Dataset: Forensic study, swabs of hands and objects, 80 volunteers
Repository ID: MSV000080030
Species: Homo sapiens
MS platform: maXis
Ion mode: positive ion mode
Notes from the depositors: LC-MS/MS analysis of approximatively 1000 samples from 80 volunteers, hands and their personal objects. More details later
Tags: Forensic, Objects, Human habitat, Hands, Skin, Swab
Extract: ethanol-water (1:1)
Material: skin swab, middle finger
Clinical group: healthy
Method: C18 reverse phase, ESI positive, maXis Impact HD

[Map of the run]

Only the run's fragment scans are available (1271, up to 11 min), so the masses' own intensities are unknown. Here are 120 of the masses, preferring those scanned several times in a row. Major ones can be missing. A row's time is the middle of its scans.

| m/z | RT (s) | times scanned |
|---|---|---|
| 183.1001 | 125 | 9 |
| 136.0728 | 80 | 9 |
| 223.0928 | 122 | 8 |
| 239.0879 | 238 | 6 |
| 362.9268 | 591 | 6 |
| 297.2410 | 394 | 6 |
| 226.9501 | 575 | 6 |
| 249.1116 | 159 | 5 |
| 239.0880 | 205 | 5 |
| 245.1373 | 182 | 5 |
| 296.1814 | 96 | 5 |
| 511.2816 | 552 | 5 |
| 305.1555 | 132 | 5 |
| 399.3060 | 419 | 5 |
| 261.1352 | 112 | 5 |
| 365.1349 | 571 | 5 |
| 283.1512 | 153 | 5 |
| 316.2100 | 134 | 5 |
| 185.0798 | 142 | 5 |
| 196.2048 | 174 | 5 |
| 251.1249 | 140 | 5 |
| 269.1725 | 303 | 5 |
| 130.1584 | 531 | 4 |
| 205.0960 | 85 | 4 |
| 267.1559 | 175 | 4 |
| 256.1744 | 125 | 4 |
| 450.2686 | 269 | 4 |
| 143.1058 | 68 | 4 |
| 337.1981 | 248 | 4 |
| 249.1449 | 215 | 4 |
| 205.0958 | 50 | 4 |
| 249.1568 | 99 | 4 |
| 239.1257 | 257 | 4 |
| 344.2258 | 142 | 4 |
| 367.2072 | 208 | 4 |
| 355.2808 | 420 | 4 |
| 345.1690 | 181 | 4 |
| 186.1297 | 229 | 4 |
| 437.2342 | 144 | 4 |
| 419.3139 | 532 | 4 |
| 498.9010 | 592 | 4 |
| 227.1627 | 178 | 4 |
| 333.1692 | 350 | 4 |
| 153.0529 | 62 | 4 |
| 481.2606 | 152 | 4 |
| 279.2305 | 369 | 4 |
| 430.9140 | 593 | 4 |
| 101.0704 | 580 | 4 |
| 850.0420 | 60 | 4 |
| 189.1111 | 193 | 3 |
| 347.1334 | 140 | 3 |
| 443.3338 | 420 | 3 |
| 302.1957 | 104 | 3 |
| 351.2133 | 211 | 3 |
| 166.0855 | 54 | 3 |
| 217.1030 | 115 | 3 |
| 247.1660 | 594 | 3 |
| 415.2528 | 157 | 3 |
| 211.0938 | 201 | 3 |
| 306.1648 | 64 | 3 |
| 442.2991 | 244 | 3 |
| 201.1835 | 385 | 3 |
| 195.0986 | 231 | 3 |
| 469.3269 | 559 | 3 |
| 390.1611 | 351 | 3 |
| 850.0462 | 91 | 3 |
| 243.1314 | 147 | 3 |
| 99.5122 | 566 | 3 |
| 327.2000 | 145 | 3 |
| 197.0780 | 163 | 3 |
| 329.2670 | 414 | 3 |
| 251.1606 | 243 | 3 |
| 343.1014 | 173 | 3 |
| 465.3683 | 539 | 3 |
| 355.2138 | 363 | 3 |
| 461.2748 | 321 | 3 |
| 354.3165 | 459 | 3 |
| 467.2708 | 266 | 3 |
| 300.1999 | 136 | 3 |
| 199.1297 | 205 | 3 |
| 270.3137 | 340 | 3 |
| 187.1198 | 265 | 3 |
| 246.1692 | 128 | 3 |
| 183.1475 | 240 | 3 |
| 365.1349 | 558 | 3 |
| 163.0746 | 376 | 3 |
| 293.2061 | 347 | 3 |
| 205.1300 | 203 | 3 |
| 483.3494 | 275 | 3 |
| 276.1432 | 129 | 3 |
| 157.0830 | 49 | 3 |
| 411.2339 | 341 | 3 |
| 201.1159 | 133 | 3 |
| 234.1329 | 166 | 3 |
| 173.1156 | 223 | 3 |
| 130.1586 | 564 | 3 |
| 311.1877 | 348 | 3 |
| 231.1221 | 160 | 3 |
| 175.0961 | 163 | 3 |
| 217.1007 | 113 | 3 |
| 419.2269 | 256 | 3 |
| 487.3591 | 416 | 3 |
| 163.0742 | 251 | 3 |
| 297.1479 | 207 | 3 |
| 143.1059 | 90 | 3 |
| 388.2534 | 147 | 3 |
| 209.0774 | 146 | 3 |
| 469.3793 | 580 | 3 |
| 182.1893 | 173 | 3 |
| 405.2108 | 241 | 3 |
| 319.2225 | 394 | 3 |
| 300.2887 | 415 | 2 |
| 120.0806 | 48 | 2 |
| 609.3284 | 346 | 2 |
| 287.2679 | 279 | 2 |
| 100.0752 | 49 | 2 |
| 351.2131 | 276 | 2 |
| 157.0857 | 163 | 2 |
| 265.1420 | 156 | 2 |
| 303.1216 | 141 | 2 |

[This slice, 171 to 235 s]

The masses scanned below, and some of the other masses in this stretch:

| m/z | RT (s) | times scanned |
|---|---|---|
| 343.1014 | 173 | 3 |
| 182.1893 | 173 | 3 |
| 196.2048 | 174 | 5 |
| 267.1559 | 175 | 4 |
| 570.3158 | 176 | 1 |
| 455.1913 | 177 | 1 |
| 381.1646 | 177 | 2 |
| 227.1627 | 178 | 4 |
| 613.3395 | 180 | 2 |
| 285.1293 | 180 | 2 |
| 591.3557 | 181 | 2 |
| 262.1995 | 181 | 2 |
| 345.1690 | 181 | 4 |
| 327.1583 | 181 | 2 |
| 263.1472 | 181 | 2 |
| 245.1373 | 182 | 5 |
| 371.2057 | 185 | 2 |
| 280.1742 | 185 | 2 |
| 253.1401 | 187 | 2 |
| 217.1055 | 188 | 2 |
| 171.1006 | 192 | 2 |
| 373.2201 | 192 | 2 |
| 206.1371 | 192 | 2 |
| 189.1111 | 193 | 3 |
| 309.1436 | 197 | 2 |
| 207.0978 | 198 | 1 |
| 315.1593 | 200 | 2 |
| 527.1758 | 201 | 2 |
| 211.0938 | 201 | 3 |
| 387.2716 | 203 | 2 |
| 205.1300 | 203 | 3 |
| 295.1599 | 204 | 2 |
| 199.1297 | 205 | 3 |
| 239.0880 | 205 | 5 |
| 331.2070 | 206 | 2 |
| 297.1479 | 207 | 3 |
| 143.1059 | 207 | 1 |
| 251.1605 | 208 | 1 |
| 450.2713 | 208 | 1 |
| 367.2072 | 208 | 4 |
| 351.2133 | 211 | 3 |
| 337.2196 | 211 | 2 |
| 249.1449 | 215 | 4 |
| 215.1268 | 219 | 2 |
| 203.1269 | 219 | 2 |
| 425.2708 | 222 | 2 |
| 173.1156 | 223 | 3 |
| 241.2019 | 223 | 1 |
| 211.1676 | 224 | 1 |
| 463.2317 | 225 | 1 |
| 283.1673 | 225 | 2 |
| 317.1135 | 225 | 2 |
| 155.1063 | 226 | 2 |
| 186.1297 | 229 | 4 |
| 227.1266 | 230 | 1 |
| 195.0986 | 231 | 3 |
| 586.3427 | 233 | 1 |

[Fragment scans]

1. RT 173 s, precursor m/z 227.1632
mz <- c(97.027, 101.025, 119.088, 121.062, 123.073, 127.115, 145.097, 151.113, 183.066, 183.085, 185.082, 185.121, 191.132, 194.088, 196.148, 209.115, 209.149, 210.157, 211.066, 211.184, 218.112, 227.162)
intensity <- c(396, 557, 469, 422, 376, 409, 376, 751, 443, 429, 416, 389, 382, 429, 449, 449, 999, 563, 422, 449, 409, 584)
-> Tentative composition C13H23O3+. Some main peaks are unassigned, so the spectrum may be mixed.

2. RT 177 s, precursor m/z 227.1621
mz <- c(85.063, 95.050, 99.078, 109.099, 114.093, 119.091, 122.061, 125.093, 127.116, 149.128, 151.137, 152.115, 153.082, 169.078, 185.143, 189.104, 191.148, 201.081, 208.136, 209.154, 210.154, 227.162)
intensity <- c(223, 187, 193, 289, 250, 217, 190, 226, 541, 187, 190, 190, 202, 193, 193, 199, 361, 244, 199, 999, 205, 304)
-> Composition C13H23O3+; not identified further. A better scan would help confirm this. Some main peaks are unassigned, so the spectrum may be mixed.

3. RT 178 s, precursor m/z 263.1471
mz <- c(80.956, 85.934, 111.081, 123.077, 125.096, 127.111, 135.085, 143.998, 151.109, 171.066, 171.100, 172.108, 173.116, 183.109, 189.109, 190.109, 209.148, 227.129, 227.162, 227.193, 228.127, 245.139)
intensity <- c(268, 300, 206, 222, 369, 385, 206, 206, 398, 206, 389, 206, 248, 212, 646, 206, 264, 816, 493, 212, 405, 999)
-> Tentative composition C12H23O6+. Some main peaks are unassigned, so the spectrum may be mixed.

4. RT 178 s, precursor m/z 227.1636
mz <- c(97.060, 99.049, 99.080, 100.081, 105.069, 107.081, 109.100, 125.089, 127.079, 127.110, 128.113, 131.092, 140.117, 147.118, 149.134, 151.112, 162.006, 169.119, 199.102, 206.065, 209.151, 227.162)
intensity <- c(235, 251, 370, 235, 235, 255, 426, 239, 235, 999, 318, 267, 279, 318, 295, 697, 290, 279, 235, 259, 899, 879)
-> Composition C13H23O3+; not identified further. Some main peaks are unassigned, so the spectrum may be mixed.

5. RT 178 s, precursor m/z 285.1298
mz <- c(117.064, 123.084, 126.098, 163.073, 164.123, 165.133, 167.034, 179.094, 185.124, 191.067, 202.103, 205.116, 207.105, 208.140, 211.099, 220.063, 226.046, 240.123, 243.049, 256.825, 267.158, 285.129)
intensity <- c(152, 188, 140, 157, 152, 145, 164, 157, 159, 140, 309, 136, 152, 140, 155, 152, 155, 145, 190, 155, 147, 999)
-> Tentative composition C12H22NaO6+. Another ion of the same compound would help confirm this. Some main peaks are unassigned, so the spectrum may be mixed.

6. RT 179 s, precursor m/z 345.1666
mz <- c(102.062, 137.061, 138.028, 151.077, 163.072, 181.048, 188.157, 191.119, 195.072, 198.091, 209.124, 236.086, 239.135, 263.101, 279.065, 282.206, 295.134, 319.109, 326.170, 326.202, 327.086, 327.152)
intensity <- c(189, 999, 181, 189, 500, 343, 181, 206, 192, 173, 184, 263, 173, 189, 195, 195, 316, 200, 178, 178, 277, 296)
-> Composition C20H25O5+; not identified further. A better scan would help confirm this. Some main peaks are unassigned, so the spectrum may be mixed.

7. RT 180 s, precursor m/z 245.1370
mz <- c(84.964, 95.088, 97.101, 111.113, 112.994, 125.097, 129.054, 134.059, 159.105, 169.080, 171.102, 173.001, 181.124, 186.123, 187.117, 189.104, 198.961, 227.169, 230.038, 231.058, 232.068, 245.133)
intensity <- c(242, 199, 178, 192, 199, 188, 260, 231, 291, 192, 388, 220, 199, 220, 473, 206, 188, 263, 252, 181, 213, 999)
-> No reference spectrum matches. Formula: undetermined. Low-mass fragments fit 171.102 C9H15O3+, 97.101 C7H13+.

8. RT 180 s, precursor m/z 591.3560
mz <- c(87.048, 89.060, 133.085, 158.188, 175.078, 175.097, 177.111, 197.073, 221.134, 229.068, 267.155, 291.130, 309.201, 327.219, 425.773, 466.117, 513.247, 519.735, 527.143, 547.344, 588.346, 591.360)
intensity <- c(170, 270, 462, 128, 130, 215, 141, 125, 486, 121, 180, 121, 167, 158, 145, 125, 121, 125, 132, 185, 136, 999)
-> Tentative composition C26H55O14+. A better scan would help confirm this.

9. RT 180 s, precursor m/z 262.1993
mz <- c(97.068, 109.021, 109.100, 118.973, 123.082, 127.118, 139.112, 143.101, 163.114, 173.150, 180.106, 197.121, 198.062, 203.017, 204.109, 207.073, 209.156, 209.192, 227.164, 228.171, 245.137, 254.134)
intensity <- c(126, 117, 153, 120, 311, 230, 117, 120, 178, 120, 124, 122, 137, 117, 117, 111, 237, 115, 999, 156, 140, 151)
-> Tentative composition C13H28NO4+. Some main peaks are unassigned, so the spectrum may be mixed.

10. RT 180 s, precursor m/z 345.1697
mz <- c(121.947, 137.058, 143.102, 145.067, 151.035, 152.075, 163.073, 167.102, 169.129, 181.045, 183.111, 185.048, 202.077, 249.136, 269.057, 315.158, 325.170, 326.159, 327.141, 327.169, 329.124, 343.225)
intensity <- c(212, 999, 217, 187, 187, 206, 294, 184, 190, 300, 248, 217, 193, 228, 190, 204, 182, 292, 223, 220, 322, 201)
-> Tentative composition C20H25O5+. Some main peaks are unassigned, so the spectrum may be mixed.

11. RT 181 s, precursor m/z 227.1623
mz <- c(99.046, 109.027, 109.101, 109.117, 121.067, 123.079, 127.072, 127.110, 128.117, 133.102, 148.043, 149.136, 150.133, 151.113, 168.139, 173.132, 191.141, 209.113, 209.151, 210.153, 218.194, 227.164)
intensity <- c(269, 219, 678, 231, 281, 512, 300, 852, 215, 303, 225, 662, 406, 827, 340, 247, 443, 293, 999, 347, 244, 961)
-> Composition C13H23O3+; not identified further. A better scan would help confirm this. Some main peaks are unassigned, so the spectrum may be mixed.

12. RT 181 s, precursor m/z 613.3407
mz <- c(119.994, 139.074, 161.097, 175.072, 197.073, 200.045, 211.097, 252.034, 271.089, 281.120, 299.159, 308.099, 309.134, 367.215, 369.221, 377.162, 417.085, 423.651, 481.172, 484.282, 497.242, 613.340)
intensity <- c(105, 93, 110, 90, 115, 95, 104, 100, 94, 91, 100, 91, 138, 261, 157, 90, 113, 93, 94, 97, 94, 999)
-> Tentative composition C26H54NaO14+. Another ion of the same compound would help confirm this.

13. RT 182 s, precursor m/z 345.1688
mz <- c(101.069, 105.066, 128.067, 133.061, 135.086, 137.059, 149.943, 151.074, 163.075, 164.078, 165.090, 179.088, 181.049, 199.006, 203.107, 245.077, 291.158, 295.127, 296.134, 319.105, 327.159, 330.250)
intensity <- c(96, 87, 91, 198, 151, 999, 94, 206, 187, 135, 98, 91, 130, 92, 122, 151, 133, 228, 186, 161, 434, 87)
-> Composition C20H25O5+; not identified further. Confidence 1.00.
Structure candidates, most likely first:
- Secoisolariciresinol, COc1cc(CC(CO)C(CO)Cc2ccc(O)c(OC)c2)ccc1O as [M+H-H2O]+, p=0.09
- 3,4-Divanillyltetrahydrofuran, COc1cc(CC2COCC2Cc2ccc(O)c(OC)c2)ccc1O as [M+H]+, p=0.06
- something else, p=0.85
Peak assignments:
- 137.059 = C8H9O2+
- 151.074 = C9H11O2+
- 163.075 = C10H11O2+
- 165.090 = C10H13O2+
- 181.049 = C9H9O4+
- 203.107 = C13H15O2+
- 291.158 = C17H23O4+
- 327.159 = C20H23O4+

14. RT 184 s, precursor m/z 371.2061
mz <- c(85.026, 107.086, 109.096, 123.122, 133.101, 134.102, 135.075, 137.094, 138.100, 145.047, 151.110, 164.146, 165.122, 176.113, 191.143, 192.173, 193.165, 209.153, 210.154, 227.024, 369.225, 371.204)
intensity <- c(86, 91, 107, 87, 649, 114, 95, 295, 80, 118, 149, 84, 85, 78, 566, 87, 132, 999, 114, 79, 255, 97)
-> Composition C19H31O7+; not identified further. Confidence 0.97.
Peak assignments:
- 107.086 = C8H11+
- 133.101 = C10H13+
- 191.143 = C13H19O+
- 209.153 = C13H21O2+
- 371.204 = C19H31O7+ (precursor)

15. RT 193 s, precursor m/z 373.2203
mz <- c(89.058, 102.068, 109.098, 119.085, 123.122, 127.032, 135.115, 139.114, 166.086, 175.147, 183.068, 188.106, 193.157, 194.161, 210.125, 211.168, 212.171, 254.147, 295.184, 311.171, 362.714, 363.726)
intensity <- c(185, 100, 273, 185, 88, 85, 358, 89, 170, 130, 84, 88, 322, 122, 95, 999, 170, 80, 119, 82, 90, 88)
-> C19H33O7+; most likely C19H32O7 as [M+H]+. No structure assigned. Confidence 0.90.
Peak assignments:
- 119.085 = C9H11+
- 175.147 = C13H19+
- 193.157 = C13H21O+
- 211.168 = C13H23O2+

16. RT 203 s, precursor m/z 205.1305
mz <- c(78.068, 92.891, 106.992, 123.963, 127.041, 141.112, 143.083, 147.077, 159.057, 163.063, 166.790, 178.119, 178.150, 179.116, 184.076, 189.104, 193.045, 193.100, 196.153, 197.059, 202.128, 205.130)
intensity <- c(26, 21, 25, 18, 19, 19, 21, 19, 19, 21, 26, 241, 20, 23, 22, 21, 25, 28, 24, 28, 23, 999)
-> C10H18N2NaO+; most likely C10H18N2O as [M+Na]+. No structure assigned. Another ion of the same compound would help confirm this. Confidence 0.93.
Peak assignments:
- 147.077 = C8H12NaO+
- 178.119 = C9H17NNaO+
- 179.116 = C8H16N2NaO+
- 205.130 = C10H18N2NaO+ (precursor)

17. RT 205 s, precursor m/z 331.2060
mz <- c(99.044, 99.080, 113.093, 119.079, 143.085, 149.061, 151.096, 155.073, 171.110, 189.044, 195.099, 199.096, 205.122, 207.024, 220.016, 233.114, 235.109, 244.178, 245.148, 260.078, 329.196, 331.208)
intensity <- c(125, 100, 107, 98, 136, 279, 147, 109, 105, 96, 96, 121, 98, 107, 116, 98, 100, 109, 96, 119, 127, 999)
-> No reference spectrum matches. Formula: undetermined. Low-mass fragments fit 143.085 C11H11+, 99.044 C5H7O2+.

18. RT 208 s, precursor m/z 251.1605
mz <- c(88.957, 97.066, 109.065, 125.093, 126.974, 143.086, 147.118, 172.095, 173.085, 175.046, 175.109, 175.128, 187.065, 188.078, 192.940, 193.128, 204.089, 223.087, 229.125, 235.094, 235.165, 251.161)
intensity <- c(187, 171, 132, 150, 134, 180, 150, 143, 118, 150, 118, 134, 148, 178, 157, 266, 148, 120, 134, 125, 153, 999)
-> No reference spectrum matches. Formula: undetermined.

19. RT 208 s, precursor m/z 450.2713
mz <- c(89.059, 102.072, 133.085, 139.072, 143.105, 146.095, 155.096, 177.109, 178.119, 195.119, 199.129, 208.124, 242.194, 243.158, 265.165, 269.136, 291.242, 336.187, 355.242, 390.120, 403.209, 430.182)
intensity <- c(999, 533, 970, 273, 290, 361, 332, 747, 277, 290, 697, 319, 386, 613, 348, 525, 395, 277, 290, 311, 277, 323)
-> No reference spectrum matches. Formula: undetermined. Low-mass fragments fit 89.059 C4H9O2+. Often a marker: 89.059 (polyethylene glycol unit); isomers are possible.

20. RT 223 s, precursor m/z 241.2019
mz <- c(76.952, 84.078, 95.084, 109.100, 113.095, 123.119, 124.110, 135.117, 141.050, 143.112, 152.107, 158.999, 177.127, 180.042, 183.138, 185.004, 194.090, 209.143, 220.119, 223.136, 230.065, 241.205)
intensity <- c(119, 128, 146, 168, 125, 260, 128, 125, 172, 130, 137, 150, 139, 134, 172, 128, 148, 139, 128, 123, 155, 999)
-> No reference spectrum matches. Formula: undetermined. Low-mass fragments fit 152.107 C9H14NO+.

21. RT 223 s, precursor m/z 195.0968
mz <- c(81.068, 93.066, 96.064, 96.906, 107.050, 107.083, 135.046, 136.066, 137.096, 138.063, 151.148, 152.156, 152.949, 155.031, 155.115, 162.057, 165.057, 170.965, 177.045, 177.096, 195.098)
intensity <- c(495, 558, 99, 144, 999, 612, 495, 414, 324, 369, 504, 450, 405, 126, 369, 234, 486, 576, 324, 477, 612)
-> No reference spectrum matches. Formula: undetermined.

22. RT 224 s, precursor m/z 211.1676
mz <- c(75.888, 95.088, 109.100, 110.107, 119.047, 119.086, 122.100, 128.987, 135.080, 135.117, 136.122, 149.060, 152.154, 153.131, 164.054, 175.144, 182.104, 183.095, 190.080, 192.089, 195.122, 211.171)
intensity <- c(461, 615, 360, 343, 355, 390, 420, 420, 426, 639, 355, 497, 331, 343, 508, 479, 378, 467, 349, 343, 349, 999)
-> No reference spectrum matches. Formula: undetermined. Low-mass fragments fit 135.117 C10H15+.

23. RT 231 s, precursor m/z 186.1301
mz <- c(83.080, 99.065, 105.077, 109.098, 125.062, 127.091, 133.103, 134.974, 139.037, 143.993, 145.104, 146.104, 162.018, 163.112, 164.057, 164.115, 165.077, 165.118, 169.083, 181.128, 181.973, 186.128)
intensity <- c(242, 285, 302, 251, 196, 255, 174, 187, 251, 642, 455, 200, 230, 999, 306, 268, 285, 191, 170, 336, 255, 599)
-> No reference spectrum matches. Formula: undetermined.

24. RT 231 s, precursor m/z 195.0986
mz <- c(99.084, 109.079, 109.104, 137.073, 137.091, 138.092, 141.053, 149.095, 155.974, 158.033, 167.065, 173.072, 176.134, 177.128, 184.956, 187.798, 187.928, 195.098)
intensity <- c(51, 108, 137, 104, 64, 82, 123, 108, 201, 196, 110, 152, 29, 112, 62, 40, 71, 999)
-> Composition C9H16NaO3+; not identified further. Another ion of the same compound would help confirm this.

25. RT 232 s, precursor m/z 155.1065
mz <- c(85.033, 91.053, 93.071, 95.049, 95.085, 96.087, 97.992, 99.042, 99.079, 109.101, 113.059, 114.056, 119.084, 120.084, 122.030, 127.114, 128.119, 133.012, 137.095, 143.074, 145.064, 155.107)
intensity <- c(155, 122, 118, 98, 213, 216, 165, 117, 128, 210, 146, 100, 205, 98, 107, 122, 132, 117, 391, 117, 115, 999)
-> Composition C9H15O2+; not identified further.

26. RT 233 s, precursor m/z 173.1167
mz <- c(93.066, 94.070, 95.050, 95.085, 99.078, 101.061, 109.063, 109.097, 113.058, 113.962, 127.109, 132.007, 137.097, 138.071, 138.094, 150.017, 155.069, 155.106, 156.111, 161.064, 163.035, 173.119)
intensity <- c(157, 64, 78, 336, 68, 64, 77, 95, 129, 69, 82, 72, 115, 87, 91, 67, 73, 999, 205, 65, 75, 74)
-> C9H17O3+; most likely C9H16O3 as [M+H]+. No structure assigned. A better scan would help confirm this. Confidence 0.93.
Structure candidates for C9H16O3 [M+H]+, most likely first:
- Hexacyclonate, O=C(O)CC1(CO)CCCCC1, p=0.22
- 6-(2-hydroxybutyl)oxan-2-one, CCC(O)CC1CCCC(=O)O1, p=0.08
- FA 9:1+1O, O=CCCCCCCCC(=O)O, p=0.07
- 8-oxo-nonanoic acid, CC(=O)CCCCCCC(=O)O, p=0.06
- something else, p=0.57
Peak assignments:
- 95.050 = C6H7O+
- 95.085 = C7H11+
- 137.097 = C9H13O+
- 155.106 = C9H15O2+

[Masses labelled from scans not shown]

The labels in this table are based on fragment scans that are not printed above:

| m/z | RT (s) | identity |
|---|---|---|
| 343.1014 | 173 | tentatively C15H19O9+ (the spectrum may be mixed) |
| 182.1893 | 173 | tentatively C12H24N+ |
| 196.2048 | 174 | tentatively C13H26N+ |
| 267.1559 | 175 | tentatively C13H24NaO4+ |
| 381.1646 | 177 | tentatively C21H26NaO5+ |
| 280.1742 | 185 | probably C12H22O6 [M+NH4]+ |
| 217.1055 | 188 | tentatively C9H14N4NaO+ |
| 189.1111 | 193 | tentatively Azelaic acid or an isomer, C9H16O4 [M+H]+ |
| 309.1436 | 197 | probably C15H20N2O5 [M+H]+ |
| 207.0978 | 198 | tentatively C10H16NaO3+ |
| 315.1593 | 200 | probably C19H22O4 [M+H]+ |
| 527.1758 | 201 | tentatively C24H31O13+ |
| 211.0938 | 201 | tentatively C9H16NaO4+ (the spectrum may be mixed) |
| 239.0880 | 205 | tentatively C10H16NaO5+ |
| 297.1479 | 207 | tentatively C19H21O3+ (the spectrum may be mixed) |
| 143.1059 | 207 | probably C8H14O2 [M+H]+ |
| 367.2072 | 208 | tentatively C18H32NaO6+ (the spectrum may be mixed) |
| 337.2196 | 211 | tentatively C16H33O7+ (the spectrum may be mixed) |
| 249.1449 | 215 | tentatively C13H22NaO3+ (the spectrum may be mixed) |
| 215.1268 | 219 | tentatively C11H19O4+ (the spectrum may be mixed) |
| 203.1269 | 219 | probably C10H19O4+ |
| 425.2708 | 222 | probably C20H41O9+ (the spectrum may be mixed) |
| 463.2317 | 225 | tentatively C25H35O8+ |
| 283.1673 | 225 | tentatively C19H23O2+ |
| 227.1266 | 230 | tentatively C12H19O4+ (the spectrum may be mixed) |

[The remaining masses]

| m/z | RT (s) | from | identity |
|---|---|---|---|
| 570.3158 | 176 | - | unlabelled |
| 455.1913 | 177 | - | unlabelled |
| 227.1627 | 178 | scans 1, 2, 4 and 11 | tentatively C13H23O3+ (the spectrum may be mixed) |
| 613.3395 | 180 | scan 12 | tentatively C26H54NaO14+ |
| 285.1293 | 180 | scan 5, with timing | probably [M+Na]+ of the molecule that gives 280.1742 (C12H22O6) |
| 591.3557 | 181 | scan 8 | tentatively C26H55O14+ |
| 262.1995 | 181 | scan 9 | tentatively C13H28NO4+ (the spectrum may be mixed) |
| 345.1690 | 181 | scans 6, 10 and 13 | probably C20H25O5+ (the spectrum may be mixed) |
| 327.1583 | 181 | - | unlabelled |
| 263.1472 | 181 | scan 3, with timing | probably [M+H]+ of the molecule that gives 280.1742 (C12H22O6) |
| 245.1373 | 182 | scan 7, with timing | probably [M+H-H2O]+ of the molecule that gives 280.1742 (C12H22O6) |
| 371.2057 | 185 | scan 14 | C19H31O7+ |
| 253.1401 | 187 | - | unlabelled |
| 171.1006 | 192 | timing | probably [M+H-H2O]+ of the molecule that gives 189.1111 (tentatively Azelaic acid or an isomer) |
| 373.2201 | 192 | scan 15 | probably C19H32O7 [M+H]+ |
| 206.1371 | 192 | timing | probably [M+NH4]+ of the molecule that gives 189.1111 (tentatively Azelaic acid or an isomer) |
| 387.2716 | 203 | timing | probably [2M+Na]+ of the molecule that gives 205.1300 (C10H18N2O) |
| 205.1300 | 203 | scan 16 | probably C10H18N2O [M+Na]+ |
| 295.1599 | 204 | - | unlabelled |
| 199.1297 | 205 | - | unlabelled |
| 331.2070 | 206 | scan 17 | unlabelled |
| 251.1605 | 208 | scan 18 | unlabelled |
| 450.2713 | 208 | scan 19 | unlabelled |
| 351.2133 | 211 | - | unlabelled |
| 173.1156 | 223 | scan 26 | probably C9H16O3 [M+H]+ |
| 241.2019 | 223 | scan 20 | unlabelled |
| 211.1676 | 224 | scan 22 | unlabelled |
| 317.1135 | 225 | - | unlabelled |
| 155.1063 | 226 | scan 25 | probably C9H15O2+ |
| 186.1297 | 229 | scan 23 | unlabelled |
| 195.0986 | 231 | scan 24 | probably C9H16NaO3+ |
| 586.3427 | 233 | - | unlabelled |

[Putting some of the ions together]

- At 185 s, 4 masses probably come from one molecule, C12H22O6: 280.1742 [M+NH4]+, 263.1472 [M+H]+, 285.1293 [M+Na]+ and 245.1373 [M+H-H2O]+.
- At 193 s, 3 masses probably come from one molecule, tentatively Azelaic acid or an isomer (C9H16O4): 189.1111 [M+H]+, 206.1371 [M+NH4]+ and 171.1006 [M+H-H2O]+.
- At 203 s, 2 masses probably come from one molecule, C10H18N2O: 205.1300 [M+Na]+ and 387.2716 [2M+Na]+.